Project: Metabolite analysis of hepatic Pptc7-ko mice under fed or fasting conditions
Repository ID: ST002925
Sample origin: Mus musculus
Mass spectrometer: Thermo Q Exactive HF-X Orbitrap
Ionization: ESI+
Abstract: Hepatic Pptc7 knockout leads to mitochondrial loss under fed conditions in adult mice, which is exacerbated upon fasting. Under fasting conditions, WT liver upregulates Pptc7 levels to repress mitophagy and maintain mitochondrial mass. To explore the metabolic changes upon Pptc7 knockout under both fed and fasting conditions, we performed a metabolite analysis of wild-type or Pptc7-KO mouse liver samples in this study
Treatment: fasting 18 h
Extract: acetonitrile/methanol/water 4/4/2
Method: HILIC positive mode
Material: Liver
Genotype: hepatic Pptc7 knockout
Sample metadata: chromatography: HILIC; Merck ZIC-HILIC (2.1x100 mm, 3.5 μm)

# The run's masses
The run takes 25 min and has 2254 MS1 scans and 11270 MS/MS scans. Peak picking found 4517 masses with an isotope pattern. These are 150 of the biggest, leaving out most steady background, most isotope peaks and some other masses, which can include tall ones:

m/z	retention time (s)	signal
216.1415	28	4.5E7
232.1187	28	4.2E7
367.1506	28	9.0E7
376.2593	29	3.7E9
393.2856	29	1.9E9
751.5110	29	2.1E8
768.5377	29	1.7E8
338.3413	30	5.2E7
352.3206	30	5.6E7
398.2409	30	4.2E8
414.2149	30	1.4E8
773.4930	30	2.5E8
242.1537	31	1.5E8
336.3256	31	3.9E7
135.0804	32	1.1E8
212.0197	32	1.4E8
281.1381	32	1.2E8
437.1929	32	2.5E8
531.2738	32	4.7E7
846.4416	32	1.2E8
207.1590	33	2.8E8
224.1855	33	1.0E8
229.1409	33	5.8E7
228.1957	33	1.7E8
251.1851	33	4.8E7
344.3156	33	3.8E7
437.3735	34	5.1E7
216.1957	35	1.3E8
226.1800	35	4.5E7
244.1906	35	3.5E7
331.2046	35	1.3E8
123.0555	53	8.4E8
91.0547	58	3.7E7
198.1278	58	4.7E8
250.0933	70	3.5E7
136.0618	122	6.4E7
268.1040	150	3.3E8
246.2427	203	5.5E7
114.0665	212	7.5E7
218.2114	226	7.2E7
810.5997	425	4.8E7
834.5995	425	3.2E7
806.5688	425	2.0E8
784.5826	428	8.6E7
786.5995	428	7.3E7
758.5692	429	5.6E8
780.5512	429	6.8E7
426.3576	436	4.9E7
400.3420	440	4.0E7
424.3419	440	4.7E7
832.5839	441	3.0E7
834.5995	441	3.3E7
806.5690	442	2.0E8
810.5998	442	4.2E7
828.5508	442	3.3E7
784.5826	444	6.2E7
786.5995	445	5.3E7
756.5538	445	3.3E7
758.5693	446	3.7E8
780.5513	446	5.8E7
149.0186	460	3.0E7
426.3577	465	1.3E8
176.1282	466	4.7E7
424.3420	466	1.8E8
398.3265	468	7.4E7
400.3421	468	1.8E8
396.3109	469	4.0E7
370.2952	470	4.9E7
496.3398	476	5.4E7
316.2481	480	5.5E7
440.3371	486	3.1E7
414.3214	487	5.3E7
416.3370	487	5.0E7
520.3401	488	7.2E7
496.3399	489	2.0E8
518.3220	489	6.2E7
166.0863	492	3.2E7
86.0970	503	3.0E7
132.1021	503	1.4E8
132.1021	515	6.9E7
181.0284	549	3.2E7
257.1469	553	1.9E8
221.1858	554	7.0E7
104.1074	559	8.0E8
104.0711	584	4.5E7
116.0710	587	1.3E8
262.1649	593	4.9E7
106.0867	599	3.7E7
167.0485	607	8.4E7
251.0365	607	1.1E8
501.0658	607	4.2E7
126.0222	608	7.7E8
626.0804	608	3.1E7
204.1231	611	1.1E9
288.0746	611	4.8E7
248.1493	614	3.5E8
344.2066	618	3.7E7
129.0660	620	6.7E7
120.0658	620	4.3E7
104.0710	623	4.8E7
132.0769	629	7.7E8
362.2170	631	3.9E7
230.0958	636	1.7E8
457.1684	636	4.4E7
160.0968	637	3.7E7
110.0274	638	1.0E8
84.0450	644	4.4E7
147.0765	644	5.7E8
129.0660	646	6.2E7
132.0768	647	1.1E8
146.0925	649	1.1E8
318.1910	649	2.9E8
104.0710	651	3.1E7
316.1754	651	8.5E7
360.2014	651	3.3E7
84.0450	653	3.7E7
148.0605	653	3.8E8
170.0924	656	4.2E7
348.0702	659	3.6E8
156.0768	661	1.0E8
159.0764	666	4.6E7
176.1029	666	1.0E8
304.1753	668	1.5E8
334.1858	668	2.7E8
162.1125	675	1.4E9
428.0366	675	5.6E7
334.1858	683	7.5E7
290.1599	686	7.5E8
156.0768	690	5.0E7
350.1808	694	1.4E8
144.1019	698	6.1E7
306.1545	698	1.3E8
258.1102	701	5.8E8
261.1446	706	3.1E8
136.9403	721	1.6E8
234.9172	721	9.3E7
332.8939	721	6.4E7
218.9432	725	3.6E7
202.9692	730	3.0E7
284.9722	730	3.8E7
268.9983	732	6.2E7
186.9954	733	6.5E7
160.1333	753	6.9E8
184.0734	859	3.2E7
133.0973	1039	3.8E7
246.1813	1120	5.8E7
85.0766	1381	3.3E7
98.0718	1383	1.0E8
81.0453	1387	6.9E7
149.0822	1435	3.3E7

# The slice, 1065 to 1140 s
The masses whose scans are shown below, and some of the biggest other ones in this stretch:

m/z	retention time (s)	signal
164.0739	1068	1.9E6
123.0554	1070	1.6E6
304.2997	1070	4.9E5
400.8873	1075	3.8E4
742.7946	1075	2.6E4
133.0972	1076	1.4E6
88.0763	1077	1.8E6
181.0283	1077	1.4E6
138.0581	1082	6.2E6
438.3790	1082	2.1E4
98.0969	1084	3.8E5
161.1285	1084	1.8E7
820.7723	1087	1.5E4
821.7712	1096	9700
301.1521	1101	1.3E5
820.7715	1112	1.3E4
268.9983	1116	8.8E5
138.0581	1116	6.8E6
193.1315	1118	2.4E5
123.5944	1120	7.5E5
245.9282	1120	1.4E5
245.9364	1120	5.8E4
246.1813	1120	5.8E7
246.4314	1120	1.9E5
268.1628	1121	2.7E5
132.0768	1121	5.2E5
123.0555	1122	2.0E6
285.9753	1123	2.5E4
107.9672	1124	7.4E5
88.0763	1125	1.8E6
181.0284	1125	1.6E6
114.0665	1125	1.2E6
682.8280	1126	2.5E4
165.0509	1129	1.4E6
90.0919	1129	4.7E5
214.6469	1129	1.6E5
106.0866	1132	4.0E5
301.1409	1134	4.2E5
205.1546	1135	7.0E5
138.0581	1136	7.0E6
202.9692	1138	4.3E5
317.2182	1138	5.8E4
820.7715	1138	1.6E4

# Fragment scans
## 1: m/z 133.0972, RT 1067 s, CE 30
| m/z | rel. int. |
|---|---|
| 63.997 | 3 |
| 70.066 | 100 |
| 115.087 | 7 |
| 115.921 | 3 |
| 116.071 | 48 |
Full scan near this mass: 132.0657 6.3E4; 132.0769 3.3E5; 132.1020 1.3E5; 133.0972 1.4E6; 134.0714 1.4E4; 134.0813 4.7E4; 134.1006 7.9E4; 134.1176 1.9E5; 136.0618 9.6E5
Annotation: Likely Ornithine, NCCCC(N)C(=O)O (C5H12N2O2, [M+H]+). Class: Carboxylic acids and derivatives.
Ranked candidates for C5H12N2O2 [M+H]+: 83% Ornithine, NCCCC(N)C(=O)O; 17% other
Fragment ions: m/z 70.066 C4H8N+ (loss of CH5NO2); m/z 115.087 C5H11N2O+ (loss of H2O); m/z 116.071 C5H10NO2+ (loss of NH3)

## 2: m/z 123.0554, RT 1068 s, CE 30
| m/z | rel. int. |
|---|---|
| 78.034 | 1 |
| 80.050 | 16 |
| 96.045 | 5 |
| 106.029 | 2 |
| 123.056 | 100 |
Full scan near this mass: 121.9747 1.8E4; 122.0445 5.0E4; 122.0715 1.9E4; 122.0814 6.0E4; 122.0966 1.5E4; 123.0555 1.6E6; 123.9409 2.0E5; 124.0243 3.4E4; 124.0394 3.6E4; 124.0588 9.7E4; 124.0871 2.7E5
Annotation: Tentatively Nicotinamide, NC(=O)c1cccnc1 (C6H6N2O, [M+H]+). Class: Pyridines and derivatives.
Ranked candidates for C6H6N2O [M+H]+: 65% Nicotinamide, NC(=O)c1cccnc1; 35% other
Fragment ions: m/z 78.034 C5H4N+ (loss of CH3NO); m/z 80.050 C5H6N+ (loss of HNCO); m/z 96.045 C5H6NO+ (loss of HCN); m/z 106.029 C6H4NO+ (loss of NH3); m/z 123.056 C6H7N2O+ precursor

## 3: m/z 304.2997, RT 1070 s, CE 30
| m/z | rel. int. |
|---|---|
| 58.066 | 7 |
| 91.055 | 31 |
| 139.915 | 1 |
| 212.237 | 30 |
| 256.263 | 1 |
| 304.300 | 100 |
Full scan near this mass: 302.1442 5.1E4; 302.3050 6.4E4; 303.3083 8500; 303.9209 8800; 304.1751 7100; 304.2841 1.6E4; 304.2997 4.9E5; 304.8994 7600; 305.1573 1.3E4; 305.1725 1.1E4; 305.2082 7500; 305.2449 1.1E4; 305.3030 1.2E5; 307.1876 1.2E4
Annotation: [M]+ of C21H38N; a weak lead is Benzododecinium, CCCCCCCCCCCC[N+](C)(C)Cc1ccccc1 or something close to it. Class: Benzene and substituted derivatives.
Fragment ions: m/z 58.066 C3H8N+; m/z 91.055 C7H7+; m/z 212.237 C14H30N+ (loss of C7H8); m/z 304.300 C21H38N+ precursor

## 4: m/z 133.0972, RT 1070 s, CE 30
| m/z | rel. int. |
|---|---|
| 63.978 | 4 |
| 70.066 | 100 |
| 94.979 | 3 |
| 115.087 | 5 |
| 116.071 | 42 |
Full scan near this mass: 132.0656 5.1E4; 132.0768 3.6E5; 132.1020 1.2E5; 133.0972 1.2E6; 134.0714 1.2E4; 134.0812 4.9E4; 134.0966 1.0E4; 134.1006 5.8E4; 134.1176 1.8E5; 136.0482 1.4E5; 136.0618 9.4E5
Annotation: Likely Ornithine, NCCCC(N)C(=O)O (C5H12N2O2, [M+H]+). Class: Carboxylic acids and derivatives.
Ranked candidates for C5H12N2O2 [M+H]+: 83% Ornithine, NCCCC(N)C(=O)O; 17% other
Fragment ions: m/z 70.066 C4H8N+ (loss of CH5NO2); m/z 115.087 C5H11N2O+ (loss of H2O); m/z 116.071 C5H10NO2+ (loss of NH3)

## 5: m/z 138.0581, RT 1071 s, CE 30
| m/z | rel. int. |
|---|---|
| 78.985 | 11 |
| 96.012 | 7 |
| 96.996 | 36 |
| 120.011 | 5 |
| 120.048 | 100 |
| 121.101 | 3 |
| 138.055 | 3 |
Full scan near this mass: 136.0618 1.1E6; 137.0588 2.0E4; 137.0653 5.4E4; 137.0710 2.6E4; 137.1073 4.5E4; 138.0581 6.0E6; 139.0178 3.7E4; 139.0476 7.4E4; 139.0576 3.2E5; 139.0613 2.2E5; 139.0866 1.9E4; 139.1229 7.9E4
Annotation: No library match. Formula: undetermined. Precursor loses H2O to 120.048, C3H9N to 78.985.

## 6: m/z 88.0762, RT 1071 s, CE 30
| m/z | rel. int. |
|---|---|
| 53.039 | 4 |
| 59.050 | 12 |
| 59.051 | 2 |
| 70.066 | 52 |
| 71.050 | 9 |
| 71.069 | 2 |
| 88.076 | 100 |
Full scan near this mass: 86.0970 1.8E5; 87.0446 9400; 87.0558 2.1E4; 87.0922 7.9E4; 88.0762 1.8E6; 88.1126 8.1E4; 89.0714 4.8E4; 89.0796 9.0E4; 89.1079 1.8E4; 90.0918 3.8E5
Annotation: Likely formula C4H9NO ([M+H]+, ion C4H10NO+).
Ranked candidates for C4H9NO [M+H]+: 12% 3-aminobut-3-en-2-ol, C=C(N)C(C)O; 4% 1-aminobut-3-en-1-ol, C=CCC(N)O; 4% 2-methylazetidin-2-ol, CC1(O)CCN1; 80% other
Fragment ions: m/z 53.039 C4H5+ (loss of H2O + NH3); m/z 59.050 C3H7O+ (loss of CH3N); m/z 70.066 C4H8N+ (loss of H2O); m/z 71.050 C4H7O+ (loss of NH3); m/z 88.076 C4H10NO+ precursor

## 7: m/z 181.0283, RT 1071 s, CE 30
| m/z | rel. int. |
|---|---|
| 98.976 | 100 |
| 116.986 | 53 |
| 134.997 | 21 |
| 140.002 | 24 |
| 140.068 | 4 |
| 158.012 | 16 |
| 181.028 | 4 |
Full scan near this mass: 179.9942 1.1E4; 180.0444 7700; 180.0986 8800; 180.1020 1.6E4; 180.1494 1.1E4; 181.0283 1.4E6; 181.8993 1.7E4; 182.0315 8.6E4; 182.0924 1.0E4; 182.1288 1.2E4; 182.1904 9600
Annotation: Probably not a sample metabolite as such: calcium adduct ion, CaC6H9N2O2+.

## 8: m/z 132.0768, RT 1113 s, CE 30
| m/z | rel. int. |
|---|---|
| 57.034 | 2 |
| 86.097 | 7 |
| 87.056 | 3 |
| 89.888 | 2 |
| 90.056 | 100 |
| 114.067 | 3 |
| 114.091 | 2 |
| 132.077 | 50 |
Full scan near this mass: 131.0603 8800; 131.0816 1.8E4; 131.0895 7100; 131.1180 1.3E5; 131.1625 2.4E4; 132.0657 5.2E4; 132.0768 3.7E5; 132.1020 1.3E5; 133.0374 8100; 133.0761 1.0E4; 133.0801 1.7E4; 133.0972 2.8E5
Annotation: Likely Creatine, CN(CC(=O)O)C(=N)N (C4H9N3O2, [M+H]+). Class: Carboxylic acids and derivatives.
Ranked candidates for C4H9N3O2 [M+H]+: 88% Creatine, CN(CC(=O)O)C(=N)N; 12% other
Fragment ions: m/z 90.056 C3H8NO2+ (loss of CH2N2); m/z 132.077 C4H10N3O2+ precursor

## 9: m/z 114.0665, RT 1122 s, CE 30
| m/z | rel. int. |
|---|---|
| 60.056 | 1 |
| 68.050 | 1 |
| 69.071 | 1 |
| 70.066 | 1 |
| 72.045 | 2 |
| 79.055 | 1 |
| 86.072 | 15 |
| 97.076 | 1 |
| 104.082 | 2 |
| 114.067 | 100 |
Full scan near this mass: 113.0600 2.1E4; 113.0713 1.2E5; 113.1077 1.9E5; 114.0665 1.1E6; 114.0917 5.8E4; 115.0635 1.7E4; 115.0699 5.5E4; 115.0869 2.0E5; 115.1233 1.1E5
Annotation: [M+H]+ of C4H7N3O; a weak lead is Creatinine, CN1CC(=O)NC1=N or something close to it. Class: Carboxylic acids and derivatives.
Ranked candidates: 38% Creatinine, CN1CC(=O)NC1=N as [M+H]+; 7% Creatine, CN(CC(=O)O)C(=N)N as [M+H-H2O]+; 55% other
Fragment ions: m/z 72.045 C3H6NO+ (loss of CH2N2); m/z 86.072 C3H8N3+ (loss of CO); m/z 114.067 C4H8N3O+ precursor

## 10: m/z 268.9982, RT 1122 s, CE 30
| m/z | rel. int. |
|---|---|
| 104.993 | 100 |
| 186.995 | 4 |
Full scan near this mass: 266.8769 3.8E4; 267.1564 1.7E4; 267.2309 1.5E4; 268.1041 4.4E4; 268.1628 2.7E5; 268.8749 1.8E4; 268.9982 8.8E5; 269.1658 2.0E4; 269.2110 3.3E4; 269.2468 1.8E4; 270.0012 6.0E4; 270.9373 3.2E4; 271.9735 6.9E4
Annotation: Probably not a sample metabolite as such: salt cluster ion, C6H9O6Na4+.

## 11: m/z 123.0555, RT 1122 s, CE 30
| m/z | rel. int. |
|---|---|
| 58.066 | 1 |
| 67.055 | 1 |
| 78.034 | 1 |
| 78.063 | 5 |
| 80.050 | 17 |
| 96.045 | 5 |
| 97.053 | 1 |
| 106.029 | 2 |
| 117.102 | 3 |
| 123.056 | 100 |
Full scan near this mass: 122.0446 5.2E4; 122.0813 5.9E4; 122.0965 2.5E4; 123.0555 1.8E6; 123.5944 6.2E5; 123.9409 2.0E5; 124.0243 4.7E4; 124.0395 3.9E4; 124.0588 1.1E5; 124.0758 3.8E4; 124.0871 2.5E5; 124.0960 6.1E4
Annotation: Likely Nicotinamide, NC(=O)c1cccnc1 (C6H6N2O, [M+H]+). Class: Pyridines and derivatives.
Ranked candidates for C6H6N2O [M+H]+: 70% Nicotinamide, NC(=O)c1cccnc1; 30% other
Fragment ions: m/z 67.055 C5H7+ (loss of CN2O); m/z 80.050 C5H6N+ (loss of HNCO); m/z 96.045 C5H6NO+ (loss of HCN); m/z 106.029 C6H4NO+ (loss of NH3); m/z 123.056 C6H7N2O+ precursor

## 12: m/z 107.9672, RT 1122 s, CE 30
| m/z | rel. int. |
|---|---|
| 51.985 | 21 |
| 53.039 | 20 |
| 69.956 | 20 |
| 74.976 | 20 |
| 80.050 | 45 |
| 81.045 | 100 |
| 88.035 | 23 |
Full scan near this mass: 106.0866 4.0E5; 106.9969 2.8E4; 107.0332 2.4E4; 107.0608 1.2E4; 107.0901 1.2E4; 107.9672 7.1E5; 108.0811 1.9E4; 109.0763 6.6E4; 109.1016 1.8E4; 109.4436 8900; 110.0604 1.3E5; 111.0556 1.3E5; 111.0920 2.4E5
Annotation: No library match. Formula: undetermined.

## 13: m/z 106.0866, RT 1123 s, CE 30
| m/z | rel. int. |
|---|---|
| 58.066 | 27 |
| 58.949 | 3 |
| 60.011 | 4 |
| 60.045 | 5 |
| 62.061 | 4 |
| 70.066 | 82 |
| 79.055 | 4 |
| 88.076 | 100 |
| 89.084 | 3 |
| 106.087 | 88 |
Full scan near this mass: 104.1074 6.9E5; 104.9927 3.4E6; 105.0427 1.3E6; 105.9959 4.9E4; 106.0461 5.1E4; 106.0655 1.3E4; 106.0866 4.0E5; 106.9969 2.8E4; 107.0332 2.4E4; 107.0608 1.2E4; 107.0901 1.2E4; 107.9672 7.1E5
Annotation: Tentatively Diethanolamine, OCCNCCO (C4H11NO2, [M+H]+).
Ranked candidates for C4H11NO2 [M+H]+: 61% Diethanolamine, OCCNCCO; 39% other
Fragment ions: m/z 58.066 C3H8N+ (loss of CH4O2); m/z 60.045 C2H6NO+ (loss of C2H6O); m/z 70.066 C4H8N+ (loss of 2 H2O); m/z 88.076 C4H10NO+ (loss of H2O); m/z 106.087 C4H12NO2+ precursor

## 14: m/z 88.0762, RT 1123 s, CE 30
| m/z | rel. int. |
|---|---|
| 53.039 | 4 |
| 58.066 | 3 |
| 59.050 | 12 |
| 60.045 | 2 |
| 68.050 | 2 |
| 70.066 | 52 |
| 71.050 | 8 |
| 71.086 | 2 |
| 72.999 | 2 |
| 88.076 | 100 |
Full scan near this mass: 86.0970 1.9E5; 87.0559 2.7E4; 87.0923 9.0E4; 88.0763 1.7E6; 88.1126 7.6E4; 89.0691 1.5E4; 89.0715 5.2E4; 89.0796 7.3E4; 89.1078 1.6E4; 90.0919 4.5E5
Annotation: Likely formula C4H9NO ([M+H]+, ion C4H10NO+).
Ranked candidates for C4H9NO [M+H]+: 12% 3-aminobut-3-en-2-ol, C=C(N)C(C)O; 4% 1-aminobut-3-en-1-ol, C=CCC(N)O; 4% 2-methylazetidin-2-ol, CC1(O)CCN1; 80% other
Fragment ions: m/z 53.039 C4H5+ (loss of H2O + NH3); m/z 58.066 C3H8N+ (loss of CH2O); m/z 59.050 C3H7O+ (loss of CH3N); m/z 70.066 C4H8N+ (loss of H2O); m/z 71.050 C4H7O+ (loss of NH3); m/z 88.076 C4H10NO+ precursor

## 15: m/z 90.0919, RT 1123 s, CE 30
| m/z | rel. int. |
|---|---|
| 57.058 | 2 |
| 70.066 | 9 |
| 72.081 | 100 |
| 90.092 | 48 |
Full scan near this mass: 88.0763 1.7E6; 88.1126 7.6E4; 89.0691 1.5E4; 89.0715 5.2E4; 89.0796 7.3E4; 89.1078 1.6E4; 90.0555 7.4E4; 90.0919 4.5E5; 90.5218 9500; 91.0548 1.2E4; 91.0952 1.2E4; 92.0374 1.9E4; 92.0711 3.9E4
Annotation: Likely formula C4H11NO ([M+H]+, ion C4H12NO+).
Ranked candidates for C4H11NO [M+H]+: 48% Dimethylethanolamine, CN(C)CCO; 4% 2-(ethylamino)ethanol, CCNCCO; 48% other
Fragment ions: m/z 72.081 C4H10N+ (loss of H2O); m/z 90.092 C4H12NO+ precursor

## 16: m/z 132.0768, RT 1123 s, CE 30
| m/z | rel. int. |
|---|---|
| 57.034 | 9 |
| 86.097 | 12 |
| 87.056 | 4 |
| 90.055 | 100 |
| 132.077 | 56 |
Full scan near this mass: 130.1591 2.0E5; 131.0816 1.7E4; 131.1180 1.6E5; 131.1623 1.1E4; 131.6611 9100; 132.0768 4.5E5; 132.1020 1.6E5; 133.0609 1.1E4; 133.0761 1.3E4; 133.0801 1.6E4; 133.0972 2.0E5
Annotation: Likely Creatine, CN(CC(=O)O)C(=N)N (C4H9N3O2, [M+H]+). Class: Carboxylic acids and derivatives.
Ranked candidates for C4H9N3O2 [M+H]+: 87% Creatine, CN(CC(=O)O)C(=N)N; 13% other
Fragment ions: m/z 57.034 C3H5O+ (loss of CH5N3O); m/z 87.056 C3H7N2O+ (loss of CH3NO); m/z 90.055 C3H8NO2+ (loss of CH2N2); m/z 132.077 C4H10N3O2+ precursor

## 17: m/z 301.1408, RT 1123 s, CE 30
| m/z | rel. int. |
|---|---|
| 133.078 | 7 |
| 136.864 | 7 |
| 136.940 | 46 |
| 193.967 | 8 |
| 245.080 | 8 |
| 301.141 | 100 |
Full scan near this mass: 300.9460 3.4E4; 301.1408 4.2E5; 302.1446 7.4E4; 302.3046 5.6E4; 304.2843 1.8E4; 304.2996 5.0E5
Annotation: Ion formula probably C16H22NaO4+.

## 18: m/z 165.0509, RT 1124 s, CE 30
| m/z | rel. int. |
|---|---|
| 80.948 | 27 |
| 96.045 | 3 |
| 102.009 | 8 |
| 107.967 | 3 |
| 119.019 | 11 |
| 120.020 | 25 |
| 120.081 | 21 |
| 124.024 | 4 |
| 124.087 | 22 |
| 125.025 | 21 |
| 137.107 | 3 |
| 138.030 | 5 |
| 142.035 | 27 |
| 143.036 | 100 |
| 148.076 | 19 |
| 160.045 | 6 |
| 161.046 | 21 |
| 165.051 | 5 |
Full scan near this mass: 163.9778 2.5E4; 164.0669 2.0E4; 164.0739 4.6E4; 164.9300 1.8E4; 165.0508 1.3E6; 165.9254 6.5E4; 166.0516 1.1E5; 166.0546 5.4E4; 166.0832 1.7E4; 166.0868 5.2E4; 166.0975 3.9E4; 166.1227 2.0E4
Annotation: Probably not a sample metabolite as such: magnesium adduct ion, MgC6H9N2O2+. This scan alone may not settle the call.

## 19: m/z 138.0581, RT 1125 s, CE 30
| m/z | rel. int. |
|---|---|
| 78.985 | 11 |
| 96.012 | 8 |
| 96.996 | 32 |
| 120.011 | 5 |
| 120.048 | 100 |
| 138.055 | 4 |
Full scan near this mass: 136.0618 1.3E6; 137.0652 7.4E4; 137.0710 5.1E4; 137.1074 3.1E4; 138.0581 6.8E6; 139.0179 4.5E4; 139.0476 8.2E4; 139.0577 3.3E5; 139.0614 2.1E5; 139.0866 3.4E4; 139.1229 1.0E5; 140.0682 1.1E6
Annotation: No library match. Formula: undetermined. Precursor loses H2O to 120.048, C3H9N to 78.985.

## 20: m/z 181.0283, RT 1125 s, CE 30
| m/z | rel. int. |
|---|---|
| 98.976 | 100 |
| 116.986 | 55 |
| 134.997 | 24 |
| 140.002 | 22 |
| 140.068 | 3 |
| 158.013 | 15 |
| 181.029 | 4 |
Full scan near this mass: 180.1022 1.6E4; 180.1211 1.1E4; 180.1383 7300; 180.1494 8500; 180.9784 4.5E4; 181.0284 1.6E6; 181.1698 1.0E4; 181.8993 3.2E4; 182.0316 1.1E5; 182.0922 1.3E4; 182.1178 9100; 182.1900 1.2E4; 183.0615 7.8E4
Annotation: Probably not a sample metabolite as such: calcium adduct ion, CaC6H9N2O2+.

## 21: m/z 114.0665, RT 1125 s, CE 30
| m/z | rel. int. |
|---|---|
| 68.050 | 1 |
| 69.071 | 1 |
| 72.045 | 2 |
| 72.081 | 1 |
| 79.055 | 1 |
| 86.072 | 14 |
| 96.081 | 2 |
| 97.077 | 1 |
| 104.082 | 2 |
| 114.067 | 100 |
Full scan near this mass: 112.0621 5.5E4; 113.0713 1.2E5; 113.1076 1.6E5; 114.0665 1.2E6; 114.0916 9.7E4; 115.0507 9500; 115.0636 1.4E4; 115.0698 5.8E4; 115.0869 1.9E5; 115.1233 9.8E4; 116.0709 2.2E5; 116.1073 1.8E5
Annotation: [M+H]+ of C4H7N3O; a weak lead is Creatinine, CN1CC(=O)NC1=N or something close to it. Class: Carboxylic acids and derivatives.
Ranked candidates: 38% Creatinine, CN1CC(=O)NC1=N as [M+H]+; 7% Creatine, CN(CC(=O)O)C(=N)N as [M+H-H2O]+; 55% other
Fragment ions: m/z 72.045 C3H6NO+ (loss of CH2N2); m/z 86.072 C3H8N3+ (loss of CO); m/z 114.067 C4H8N3O+ precursor

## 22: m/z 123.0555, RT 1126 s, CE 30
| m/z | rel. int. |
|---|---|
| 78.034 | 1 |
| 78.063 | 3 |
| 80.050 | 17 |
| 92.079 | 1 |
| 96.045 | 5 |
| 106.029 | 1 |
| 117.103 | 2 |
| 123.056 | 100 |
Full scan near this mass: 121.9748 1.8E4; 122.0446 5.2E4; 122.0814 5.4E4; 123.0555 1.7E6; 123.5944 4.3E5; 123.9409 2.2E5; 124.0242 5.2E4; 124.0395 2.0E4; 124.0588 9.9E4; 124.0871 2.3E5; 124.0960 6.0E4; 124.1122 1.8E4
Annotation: Tentatively Nicotinamide, NC(=O)c1cccnc1 (C6H6N2O, [M+H]+). Class: Pyridines and derivatives.
Ranked candidates for C6H6N2O [M+H]+: 63% Nicotinamide, NC(=O)c1cccnc1; 37% other
Fragment ions: m/z 78.034 C5H4N+ (loss of CH3NO); m/z 80.050 C5H6N+ (loss of HNCO); m/z 96.045 C5H6NO+ (loss of HCN); m/z 106.029 C6H4NO+ (loss of NH3); m/z 123.056 C6H7N2O+ precursor

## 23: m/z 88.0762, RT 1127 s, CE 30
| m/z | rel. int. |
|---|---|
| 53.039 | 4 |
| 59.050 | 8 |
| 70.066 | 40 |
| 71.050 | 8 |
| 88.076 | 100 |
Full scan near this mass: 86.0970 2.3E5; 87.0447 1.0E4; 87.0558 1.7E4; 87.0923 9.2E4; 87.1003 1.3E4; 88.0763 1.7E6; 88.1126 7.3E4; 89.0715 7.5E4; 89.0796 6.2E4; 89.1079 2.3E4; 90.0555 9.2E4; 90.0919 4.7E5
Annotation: Likely formula C4H9NO ([M+H]+, ion C4H10NO+).
Ranked candidates for C4H9NO [M+H]+: 12% 3-aminobut-3-en-2-ol, C=C(N)C(C)O; 4% 1-aminobut-3-en-1-ol, C=CCC(N)O; 4% 2-methylazetidin-2-ol, CC1(O)CCN1; 80% other
Fragment ions: m/z 53.039 C4H5+ (loss of H2O + NH3); m/z 59.050 C3H7O+ (loss of CH3N); m/z 70.066 C4H8N+ (loss of H2O); m/z 71.050 C4H7O+ (loss of NH3); m/z 88.076 C4H10NO+ precursor

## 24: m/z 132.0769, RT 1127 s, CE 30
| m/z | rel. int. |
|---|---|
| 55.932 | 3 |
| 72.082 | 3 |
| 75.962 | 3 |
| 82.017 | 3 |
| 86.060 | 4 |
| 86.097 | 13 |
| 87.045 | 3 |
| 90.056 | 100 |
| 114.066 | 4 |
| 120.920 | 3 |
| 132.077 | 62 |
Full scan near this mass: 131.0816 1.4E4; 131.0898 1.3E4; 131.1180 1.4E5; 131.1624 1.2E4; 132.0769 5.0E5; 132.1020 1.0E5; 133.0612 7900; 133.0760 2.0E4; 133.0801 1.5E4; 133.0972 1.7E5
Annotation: Likely Creatine, CN(CC(=O)O)C(=N)N (C4H9N3O2, [M+H]+). Class: Carboxylic acids and derivatives.
Ranked candidates for C4H9N3O2 [M+H]+: 87% Creatine, CN(CC(=O)O)C(=N)N; 13% other
Fragment ions: m/z 90.056 C3H8NO2+ (loss of CH2N2); m/z 132.077 C4H10N3O2+ precursor

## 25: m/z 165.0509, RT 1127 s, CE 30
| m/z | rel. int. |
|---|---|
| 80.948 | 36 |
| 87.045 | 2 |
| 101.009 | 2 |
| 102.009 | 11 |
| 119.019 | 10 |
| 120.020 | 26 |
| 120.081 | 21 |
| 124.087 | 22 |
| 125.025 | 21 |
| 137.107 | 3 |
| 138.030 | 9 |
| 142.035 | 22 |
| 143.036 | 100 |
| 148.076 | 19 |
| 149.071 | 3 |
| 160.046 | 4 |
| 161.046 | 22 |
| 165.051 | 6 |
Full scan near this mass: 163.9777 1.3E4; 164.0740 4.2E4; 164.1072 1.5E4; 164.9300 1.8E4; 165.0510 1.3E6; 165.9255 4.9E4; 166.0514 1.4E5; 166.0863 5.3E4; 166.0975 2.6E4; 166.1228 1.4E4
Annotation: Probably not a sample metabolite as such: magnesium adduct ion, MgC6H9N2O2+. This scan alone may not settle the call.

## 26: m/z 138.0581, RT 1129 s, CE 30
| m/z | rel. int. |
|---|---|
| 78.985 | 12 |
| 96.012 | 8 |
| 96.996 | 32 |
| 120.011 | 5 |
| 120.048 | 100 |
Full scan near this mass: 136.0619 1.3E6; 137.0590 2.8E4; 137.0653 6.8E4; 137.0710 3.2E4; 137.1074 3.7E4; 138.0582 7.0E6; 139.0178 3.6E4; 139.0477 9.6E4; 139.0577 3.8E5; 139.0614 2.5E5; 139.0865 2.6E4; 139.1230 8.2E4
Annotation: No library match. Formula: undetermined. Precursor loses H2O to 120.048, C3H9N to 78.985.

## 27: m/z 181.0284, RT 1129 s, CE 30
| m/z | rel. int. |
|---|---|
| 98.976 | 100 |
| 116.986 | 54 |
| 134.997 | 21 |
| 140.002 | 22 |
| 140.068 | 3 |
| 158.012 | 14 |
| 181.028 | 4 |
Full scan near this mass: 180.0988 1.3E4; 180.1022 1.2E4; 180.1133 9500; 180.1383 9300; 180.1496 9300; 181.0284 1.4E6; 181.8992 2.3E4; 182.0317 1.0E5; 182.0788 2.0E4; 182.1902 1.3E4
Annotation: Probably not a sample metabolite as such: calcium adduct ion, CaC6H9N2O2+.

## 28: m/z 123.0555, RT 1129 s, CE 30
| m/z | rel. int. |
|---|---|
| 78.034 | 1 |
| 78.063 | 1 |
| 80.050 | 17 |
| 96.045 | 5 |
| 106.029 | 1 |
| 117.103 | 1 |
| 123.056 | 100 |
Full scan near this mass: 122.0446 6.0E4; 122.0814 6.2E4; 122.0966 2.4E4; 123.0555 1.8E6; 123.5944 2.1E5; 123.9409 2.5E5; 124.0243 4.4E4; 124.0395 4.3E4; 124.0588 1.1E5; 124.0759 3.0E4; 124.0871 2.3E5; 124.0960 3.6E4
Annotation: Tentatively Nicotinamide, NC(=O)c1cccnc1 (C6H6N2O, [M+H]+). Class: Pyridines and derivatives.
Ranked candidates for C6H6N2O [M+H]+: 64% Nicotinamide, NC(=O)c1cccnc1; 36% other
Fragment ions: m/z 78.034 C5H4N+ (loss of CH3NO); m/z 80.050 C5H6N+ (loss of HNCO); m/z 96.045 C5H6NO+ (loss of HCN); m/z 106.029 C6H4NO+ (loss of NH3); m/z 123.056 C6H7N2O+ precursor

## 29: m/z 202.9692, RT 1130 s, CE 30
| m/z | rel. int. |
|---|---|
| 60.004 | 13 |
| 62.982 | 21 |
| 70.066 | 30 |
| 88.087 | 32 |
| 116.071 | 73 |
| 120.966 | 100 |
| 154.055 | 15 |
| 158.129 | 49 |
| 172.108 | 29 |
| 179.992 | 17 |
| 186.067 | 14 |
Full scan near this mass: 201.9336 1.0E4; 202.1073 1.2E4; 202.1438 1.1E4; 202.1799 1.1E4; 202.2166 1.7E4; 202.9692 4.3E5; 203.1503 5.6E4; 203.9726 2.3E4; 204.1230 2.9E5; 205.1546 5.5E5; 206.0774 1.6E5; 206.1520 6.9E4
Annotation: Probably not a sample metabolite as such: salt cluster ion, C2H6O6PNa2+. This scan alone may not settle the call.

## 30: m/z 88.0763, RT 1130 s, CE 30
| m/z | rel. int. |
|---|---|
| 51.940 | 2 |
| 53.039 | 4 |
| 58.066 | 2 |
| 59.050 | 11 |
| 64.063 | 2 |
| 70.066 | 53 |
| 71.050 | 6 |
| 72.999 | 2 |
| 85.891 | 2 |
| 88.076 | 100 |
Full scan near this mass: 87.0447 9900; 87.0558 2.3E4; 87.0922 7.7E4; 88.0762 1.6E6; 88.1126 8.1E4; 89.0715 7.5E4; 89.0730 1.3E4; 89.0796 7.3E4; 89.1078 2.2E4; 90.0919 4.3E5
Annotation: Likely formula C4H9NO ([M+H]+, ion C4H10NO+).
Ranked candidates for C4H9NO [M+H]+: 12% 3-aminobut-3-en-2-ol, C=C(N)C(C)O; 4% 1-aminobut-3-en-1-ol, C=CCC(N)O; 4% 2-methylazetidin-2-ol, CC1(O)CCN1; 80% other
Fragment ions: m/z 53.039 C4H5+ (loss of H2O + NH3); m/z 59.050 C3H7O+ (loss of CH3N); m/z 70.066 C4H8N+ (loss of H2O); m/z 71.050 C4H7O+ (loss of NH3); m/z 88.076 C4H10NO+ precursor

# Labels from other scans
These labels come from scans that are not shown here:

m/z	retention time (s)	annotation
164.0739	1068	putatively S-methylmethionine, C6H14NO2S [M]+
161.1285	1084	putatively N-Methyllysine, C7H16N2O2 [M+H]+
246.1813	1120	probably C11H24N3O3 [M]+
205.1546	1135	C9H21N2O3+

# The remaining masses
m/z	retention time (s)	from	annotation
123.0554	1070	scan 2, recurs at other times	tentatively Nicotinamide, C6H6N2O [M+H]+ (perhaps background, or a peak's tail)
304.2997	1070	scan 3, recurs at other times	tentatively Benzododecinium or an isomer, C21H38N [M]+, usually a lab contaminant (perhaps background, or a peak's tail)
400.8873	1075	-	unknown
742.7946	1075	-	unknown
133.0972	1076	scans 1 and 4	likely Ornithine, C5H12N2O2 [M+H]+
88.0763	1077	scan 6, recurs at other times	probably C4H9NO [M+H]+ (perhaps background, or a peak's tail)
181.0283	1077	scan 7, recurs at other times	probably a calcium adduct ion (perhaps background, or a peak's tail)
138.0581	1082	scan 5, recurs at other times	unknown (perhaps background, or a peak's tail)
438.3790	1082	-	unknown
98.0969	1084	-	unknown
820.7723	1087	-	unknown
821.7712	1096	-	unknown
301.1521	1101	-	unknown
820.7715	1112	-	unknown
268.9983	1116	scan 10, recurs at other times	probably a salt cluster ion (perhaps background, or a peak's tail)
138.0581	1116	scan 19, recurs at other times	unknown (perhaps background, or a peak's tail)
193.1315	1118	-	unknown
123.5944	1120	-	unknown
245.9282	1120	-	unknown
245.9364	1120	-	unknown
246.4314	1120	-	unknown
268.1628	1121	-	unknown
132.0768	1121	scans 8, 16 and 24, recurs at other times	likely Creatine, C4H9N3O2 [M+H]+ (perhaps background, or a peak's tail)
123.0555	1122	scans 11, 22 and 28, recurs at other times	likely Nicotinamide, C6H6N2O [M+H]+ (perhaps background, or a peak's tail)
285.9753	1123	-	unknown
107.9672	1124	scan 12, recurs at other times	unknown (perhaps background, or a peak's tail)
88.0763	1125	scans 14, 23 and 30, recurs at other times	probably C4H9NO [M+H]+ (perhaps background, or a peak's tail)
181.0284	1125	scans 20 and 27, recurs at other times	probably a calcium adduct ion (perhaps background, or a peak's tail)
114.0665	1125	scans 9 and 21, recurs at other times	tentatively Creatinine or an isomer, C4H7N3O [M+H]+ (perhaps background, or a peak's tail)
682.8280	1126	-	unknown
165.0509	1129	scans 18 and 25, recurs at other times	probably a magnesium adduct ion (perhaps background, or a peak's tail)
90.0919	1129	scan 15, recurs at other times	probably C4H11NO [M+H]+ (perhaps background, or a peak's tail)
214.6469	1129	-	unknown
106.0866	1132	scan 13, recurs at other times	tentatively Diethanolamine, C4H11NO2 [M+H]+, usually a lab contaminant (perhaps background, or a peak's tail)
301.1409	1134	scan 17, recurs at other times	tentatively C16H22NaO4+ (perhaps background, or a peak's tail)
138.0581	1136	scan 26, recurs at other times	unknown (perhaps background, or a peak's tail)
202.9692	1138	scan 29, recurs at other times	probably a salt cluster ion (perhaps background, or a peak's tail)
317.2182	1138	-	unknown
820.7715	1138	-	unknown